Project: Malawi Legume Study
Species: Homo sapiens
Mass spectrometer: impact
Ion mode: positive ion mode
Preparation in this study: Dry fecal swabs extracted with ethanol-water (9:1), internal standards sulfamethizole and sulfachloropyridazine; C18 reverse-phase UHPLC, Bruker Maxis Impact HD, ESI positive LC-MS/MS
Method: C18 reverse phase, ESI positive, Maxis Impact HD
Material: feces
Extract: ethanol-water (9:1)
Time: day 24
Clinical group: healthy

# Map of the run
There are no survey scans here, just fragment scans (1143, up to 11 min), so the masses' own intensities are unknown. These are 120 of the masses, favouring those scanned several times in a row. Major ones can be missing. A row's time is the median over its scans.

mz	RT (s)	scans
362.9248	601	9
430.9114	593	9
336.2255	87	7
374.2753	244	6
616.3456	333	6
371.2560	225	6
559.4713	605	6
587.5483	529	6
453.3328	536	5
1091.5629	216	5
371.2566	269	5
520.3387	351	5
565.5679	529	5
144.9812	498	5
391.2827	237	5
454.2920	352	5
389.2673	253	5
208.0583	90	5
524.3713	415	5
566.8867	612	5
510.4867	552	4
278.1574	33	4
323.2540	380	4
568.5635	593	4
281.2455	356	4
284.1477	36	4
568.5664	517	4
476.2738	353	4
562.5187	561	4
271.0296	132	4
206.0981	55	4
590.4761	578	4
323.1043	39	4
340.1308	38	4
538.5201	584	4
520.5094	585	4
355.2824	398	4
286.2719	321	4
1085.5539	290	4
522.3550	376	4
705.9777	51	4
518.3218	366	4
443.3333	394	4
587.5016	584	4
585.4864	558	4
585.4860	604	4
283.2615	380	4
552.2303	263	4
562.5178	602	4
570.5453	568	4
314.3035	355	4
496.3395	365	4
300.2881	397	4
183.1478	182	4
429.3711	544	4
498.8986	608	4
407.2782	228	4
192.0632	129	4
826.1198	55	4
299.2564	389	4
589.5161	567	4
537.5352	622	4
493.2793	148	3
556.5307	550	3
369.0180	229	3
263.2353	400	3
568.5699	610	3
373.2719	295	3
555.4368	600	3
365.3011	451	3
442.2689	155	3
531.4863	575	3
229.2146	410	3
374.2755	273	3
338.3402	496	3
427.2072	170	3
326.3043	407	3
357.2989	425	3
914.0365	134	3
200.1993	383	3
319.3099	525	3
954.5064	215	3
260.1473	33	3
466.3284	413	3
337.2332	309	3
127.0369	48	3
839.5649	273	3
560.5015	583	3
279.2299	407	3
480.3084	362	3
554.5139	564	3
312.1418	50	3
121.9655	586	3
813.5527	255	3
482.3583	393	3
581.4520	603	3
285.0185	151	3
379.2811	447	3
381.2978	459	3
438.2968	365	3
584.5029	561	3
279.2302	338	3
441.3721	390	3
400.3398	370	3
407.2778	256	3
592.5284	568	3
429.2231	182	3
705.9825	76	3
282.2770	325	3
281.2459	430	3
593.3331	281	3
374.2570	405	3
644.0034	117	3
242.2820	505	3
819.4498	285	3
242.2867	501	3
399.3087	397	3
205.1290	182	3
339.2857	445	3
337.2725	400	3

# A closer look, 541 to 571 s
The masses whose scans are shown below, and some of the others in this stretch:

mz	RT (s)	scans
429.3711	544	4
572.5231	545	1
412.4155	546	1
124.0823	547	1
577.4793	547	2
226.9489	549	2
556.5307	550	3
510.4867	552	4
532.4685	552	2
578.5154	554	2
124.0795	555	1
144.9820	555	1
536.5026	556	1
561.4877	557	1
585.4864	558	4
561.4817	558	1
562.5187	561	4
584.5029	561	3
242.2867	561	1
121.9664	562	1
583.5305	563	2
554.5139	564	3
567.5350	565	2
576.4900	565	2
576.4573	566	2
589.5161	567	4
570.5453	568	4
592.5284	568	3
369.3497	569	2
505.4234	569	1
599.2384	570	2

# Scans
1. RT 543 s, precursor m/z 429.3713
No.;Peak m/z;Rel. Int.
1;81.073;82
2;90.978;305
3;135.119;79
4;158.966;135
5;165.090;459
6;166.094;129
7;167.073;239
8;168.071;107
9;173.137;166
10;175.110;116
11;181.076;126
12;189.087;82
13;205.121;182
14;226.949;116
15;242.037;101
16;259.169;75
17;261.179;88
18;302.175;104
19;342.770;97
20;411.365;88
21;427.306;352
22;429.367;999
Precursor loses H2O to 411.365. Fragments with one fitting formula: 135.119 C10H15+.

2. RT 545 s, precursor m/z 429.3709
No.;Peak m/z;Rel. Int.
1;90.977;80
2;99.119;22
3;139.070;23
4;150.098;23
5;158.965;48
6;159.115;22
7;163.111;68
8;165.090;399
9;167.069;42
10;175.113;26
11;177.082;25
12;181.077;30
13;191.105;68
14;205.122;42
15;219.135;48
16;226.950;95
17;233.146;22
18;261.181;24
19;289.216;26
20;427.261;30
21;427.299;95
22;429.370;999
Tentative composition C29H49O2+.
Annotated peaks: 99.119: C7H15+; 163.111: C11H15O+; 165.090: C10H13O2+; 175.113: C12H15O+; 191.105: C12H15O2+; 205.122: C13H17O2+; 289.216: C19H29O2+; 429.370: C29H49O2+ precursor

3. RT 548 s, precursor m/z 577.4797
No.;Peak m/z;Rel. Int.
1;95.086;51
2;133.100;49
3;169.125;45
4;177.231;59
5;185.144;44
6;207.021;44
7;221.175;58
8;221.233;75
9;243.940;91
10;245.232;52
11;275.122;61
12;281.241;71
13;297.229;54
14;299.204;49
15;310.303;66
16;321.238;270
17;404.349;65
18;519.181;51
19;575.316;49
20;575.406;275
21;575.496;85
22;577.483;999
Tentative composition C36H65O5+. A better scan would help confirm this.

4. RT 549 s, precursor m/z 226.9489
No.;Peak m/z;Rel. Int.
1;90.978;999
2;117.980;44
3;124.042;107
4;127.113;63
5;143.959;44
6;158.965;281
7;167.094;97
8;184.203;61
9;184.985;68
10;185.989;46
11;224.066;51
Reads as salt cluster ion. A better scan would help confirm this.

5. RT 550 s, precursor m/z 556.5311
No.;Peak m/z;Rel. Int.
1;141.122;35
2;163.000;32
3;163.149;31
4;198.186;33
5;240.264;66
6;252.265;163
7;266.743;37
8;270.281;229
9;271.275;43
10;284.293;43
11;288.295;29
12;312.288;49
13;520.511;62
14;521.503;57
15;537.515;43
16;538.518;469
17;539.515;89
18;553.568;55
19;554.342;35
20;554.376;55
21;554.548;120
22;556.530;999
Tentatively the lipid Cer 34:0;O3 (C34H69NO4, [M+H]+).
Annotated peaks: 163.149: C12H19+; 198.186: C12H24NO+; 270.281: C17H36NO+; 284.293: C18H38NO+; 312.288: C19H38NO2+; 520.511: C34H66NO2+ loss of 2 H2O; 538.518: C34H68NO3+ loss of H2O; 556.530: C34H70NO4+ precursor

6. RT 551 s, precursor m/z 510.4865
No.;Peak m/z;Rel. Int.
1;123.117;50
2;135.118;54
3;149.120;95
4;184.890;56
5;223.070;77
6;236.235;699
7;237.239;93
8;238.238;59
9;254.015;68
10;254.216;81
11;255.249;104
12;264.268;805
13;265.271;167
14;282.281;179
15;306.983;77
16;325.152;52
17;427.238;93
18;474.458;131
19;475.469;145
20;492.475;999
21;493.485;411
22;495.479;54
Level 3: Cer 32:1;O2 | C32H63NO3 | [M+H]+.
Annotated peaks: 123.117: C9H15+; 135.118: C10H15+; 236.235: C16H30N+; 264.268: C18H34N+; 282.281: C18H36NO+; 492.475: C32H62NO2+ loss of H2O

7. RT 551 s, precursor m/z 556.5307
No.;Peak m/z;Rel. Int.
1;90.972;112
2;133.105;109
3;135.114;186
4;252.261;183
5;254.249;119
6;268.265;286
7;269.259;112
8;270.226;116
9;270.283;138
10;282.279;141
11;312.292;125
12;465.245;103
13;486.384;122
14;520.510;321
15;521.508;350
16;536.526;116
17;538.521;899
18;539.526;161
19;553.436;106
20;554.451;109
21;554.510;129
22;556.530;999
Ion formula C34H70NO4+; adduct and structure open. A better scan would help confirm this.

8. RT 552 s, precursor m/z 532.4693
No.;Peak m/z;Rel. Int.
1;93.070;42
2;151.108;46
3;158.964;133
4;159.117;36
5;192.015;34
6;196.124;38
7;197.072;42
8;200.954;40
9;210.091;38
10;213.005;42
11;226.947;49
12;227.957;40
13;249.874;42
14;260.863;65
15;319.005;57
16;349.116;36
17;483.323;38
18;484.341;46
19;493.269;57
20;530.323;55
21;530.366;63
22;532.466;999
Comes out with scan 6, and the two masses fit one molecule, C32H63NO3, as [M+H]+ there and [M+Na]+ here. So this ion is probably C32H63NNaO3+.

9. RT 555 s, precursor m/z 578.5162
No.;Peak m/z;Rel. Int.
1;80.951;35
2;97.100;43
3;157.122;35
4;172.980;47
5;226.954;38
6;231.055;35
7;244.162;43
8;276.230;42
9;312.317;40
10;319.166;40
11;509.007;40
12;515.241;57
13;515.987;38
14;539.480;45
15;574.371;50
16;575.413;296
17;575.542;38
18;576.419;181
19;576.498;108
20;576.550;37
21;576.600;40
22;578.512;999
Elutes with scan 5, and together they fit one molecule, C34H69NO4, as [M+H]+ there and [M+Na]+ here. That would make the ion C34H69NNaO4+.

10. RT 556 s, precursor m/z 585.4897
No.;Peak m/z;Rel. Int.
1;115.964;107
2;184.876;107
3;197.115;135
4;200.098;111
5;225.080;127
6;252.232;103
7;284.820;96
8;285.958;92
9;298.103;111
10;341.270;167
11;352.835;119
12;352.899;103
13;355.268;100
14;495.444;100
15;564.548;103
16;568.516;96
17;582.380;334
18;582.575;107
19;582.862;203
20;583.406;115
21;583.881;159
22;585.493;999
Tentative composition C38H65O4+. A better scan would help confirm this. Some main peaks are unassigned, so the spectrum may be mixed.

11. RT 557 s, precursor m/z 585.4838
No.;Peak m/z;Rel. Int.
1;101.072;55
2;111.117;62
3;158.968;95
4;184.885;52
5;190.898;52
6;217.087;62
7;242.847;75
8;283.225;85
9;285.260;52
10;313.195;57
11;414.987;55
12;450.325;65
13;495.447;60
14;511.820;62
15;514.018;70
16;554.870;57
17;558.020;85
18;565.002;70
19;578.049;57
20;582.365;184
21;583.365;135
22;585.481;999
Tentative composition C38H65O4+. A better scan would help confirm this.

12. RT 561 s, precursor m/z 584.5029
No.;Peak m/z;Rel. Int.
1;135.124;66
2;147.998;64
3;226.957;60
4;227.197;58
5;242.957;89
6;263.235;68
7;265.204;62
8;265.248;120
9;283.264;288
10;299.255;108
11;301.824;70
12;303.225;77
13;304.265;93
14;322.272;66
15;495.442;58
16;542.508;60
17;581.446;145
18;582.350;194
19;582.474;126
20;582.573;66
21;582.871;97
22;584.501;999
Ion formula C36H67NNaO3+; adduct and structure open. This ion alone may not settle the call.

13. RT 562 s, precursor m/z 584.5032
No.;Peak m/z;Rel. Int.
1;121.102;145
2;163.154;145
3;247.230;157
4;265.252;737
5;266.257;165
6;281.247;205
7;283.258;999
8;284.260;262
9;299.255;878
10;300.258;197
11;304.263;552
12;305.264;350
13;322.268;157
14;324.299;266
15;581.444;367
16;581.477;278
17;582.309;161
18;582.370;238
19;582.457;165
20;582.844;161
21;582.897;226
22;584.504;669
Ion formula C36H67NNaO3+; adduct and structure open. This ion alone may not settle the call.

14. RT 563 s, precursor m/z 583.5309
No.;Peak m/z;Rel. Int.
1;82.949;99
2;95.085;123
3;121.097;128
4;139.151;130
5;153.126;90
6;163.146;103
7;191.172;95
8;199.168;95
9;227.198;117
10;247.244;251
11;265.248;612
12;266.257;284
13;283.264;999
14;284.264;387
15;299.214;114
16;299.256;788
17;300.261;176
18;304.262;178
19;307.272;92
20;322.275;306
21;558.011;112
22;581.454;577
Tentative composition C36H71O5+.

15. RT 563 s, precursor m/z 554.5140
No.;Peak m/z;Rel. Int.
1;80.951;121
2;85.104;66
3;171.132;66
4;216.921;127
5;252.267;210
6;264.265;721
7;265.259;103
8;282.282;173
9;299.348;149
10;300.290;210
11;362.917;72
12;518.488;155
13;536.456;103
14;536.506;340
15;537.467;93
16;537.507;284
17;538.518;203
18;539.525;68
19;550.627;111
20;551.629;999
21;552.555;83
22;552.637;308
Ion formula C34H68NO4+; adduct and structure open. Some main peaks are unassigned, so the spectrum may be mixed.

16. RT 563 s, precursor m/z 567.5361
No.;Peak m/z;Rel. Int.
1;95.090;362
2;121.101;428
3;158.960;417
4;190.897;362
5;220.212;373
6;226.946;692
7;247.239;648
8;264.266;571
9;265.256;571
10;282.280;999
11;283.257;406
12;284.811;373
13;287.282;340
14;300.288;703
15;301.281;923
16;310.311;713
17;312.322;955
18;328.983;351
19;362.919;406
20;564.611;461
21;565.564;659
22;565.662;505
Tentative composition C36H71O4+. A better scan would help confirm this. Some main peaks are unassigned, so the spectrum may be mixed.

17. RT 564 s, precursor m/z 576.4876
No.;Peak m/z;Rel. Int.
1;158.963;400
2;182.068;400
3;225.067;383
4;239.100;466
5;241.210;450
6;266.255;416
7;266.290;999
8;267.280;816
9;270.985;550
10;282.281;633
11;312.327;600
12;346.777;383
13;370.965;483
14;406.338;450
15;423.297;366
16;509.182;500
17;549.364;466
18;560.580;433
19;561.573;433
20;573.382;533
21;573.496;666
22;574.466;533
Tentative composition C34H67NNaO4+. This ion alone may not settle the call.

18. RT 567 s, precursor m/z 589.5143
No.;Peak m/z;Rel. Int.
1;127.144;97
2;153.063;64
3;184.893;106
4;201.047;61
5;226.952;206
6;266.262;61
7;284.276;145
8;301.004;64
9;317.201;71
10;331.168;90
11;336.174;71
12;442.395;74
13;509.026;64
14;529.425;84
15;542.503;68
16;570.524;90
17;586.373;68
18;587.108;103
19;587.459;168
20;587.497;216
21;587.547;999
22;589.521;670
Tentative composition C36H70NaO4+. A better scan would help confirm this.

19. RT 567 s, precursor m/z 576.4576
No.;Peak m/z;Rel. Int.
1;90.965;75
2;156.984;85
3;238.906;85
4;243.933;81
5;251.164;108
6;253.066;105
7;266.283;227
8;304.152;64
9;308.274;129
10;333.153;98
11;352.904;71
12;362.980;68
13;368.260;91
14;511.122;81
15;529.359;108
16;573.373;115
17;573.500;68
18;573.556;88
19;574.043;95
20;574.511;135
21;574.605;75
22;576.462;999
Tentative composition C33H63NNaO5+. This ion alone may not settle the call.

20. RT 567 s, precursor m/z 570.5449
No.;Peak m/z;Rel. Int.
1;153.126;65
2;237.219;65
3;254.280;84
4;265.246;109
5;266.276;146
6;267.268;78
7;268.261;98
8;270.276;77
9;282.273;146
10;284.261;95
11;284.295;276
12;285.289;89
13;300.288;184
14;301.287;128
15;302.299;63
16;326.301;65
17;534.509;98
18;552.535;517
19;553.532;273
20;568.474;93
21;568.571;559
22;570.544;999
Tentative composition C35H72NO4+.

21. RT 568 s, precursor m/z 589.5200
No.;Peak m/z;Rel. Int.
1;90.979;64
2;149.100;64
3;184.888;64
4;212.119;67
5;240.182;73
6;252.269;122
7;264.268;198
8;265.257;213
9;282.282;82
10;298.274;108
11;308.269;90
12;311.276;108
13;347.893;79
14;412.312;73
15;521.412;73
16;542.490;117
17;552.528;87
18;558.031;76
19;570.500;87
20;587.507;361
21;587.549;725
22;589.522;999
Tentative composition C36H70NaO4+. A better scan would help confirm this. Some main peaks are unassigned, so the spectrum may be mixed.

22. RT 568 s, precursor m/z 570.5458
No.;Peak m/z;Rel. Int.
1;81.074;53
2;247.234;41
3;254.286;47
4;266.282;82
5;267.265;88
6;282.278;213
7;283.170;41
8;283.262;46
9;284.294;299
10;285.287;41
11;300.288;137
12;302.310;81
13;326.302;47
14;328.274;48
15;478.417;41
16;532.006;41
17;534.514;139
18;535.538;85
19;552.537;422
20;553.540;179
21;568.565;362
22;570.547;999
Tentative composition C35H72NO4+.
Annotated peaks: 254.286: C17H36N+; 266.282: C18H36N+; 282.278: C18H36NO+; 283.262: C18H35O2+; 284.294: C18H38NO+; 300.288: C18H38NO2+; 552.537: C35H70NO3+ loss of H2O; 570.547: C35H72NO4+ precursor

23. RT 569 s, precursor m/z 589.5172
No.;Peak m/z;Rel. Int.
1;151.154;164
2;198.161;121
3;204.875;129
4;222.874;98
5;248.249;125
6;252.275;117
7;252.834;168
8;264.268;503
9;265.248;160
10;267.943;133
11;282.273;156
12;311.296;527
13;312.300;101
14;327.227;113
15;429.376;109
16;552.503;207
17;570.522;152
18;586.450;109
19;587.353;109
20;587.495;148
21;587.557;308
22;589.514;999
Tentative composition C36H70NaO4+. A better scan would help confirm this.

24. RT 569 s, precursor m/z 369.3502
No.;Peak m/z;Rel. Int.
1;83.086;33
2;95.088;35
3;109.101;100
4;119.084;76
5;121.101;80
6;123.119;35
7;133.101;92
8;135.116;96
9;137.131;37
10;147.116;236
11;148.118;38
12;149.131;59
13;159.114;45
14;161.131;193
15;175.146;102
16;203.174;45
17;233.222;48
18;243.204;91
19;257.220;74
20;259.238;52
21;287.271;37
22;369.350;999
C27H45+; most likely C27H48O2 as [M+H-2H2O]+. No structure assigned.
Possible structures for C27H48O2 [M+H-2H2O]+ (probability): 5-beta-cholestan-3-beta,6-beta-diol, CC(C)CCCC(C)C1CCC2C3CC(O)C4CC(O)CCC4(C)C3CCC12C (13%); CC(C)CCCC(C)C1CCC2C3CCC4CC(O)CC(O)C4(C)C3CCC12C (6%); 5beta-cholestane-3alpha,7alpha-diol, CC(C)CCCC(C)C1CCC2C3C(O)CC4CC(O)CCC4(C)C3CCC12C (5%); 5alpha-Hydroxycholesterol, CC(C)CCCC(C)C1CCC2C3CCC4(O)CC(O)CCC4(C)C3CCC12C (5%); none of these (71%)
Annotated peaks: 83.086: C6H11+; 109.101: C8H13+; 119.084: C9H11+; 121.101: C9H13+; 123.119: C9H15+; 133.101: C10H13+; 135.116: C10H15+; 137.131: C10H17+; 147.116: C11H15+; 149.131: C11H17+; 161.131: C12H17+; 287.271: C21H35+ loss of C6H10; 369.350: C27H45+ precursor

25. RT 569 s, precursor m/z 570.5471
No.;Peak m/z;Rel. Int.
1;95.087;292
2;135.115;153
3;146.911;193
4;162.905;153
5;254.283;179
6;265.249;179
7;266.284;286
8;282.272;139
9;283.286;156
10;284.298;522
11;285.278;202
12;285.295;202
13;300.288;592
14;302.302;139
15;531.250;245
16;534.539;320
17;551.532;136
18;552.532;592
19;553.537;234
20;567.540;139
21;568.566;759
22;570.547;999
Tentative composition C35H72NO4+. A better scan would help confirm this.

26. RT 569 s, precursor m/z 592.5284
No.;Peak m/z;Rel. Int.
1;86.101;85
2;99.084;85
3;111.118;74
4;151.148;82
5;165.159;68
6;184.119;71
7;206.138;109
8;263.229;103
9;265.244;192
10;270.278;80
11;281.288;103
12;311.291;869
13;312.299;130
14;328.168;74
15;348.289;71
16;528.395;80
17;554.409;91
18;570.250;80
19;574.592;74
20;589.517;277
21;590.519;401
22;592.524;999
Tentative composition C35H71NNaO4+. This ion alone may not settle the call.

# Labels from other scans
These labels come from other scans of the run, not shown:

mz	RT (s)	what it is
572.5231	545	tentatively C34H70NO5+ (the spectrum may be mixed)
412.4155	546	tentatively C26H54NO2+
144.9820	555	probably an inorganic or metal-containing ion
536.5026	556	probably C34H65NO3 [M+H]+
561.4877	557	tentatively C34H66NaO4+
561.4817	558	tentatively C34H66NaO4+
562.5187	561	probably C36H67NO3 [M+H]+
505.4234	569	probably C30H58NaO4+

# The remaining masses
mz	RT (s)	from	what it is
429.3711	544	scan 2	tentatively C29H49O2+
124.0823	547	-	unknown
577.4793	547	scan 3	tentatively C36H65O5+
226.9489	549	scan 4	probably a salt cluster ion
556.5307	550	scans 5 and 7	tentatively Cer 34:0;O3, C34H69NO4 [M+H]+
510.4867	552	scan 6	Cer 32:1;O2, C32H63NO3 [M+H]+
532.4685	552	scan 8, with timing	probably [M+Na]+ of the molecule that gives 510.4867 (Cer 32:1;O2)
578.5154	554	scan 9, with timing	probably [M+Na]+ of the molecule that gives 556.5307 (tentatively Cer 34:0;O3)
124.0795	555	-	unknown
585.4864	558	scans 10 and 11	tentatively C38H65O4+ (the spectrum may be mixed)
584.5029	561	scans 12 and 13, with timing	probably [M+Na]+ of the molecule that gives 562.5187 (C36H67NO3)
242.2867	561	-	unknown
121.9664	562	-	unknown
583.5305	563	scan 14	tentatively C36H71O5+
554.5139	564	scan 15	probably C34H68NO4+ (the spectrum may be mixed)
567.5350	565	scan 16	tentatively C36H71O4+ (the spectrum may be mixed)
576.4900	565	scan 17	tentatively C34H67NNaO4+
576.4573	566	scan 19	tentatively C33H63NNaO5+
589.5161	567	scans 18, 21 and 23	tentatively C36H70NaO4+
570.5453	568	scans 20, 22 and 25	tentatively C35H72NO4+
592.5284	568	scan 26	tentatively C35H71NNaO4+
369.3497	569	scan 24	probably C27H48O2 [M+H-2H2O]+
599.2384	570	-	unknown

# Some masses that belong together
- At 550 s, 2 masses probably come from one molecule, tentatively Cer 34:0;O3 (C34H69NO4): 556.5307 [M+H]+ and 578.5154 [M+Na]+.
- At 552 s, 2 masses probably come from one molecule, Cer 32:1;O2 (C32H63NO3): 510.4867 [M+H]+ and 532.4685 [M+Na]+.
- At 561 s, 2 masses probably come from one molecule, C36H67NO3: 562.5187 [M+H]+ and 584.5029 [M+Na]+.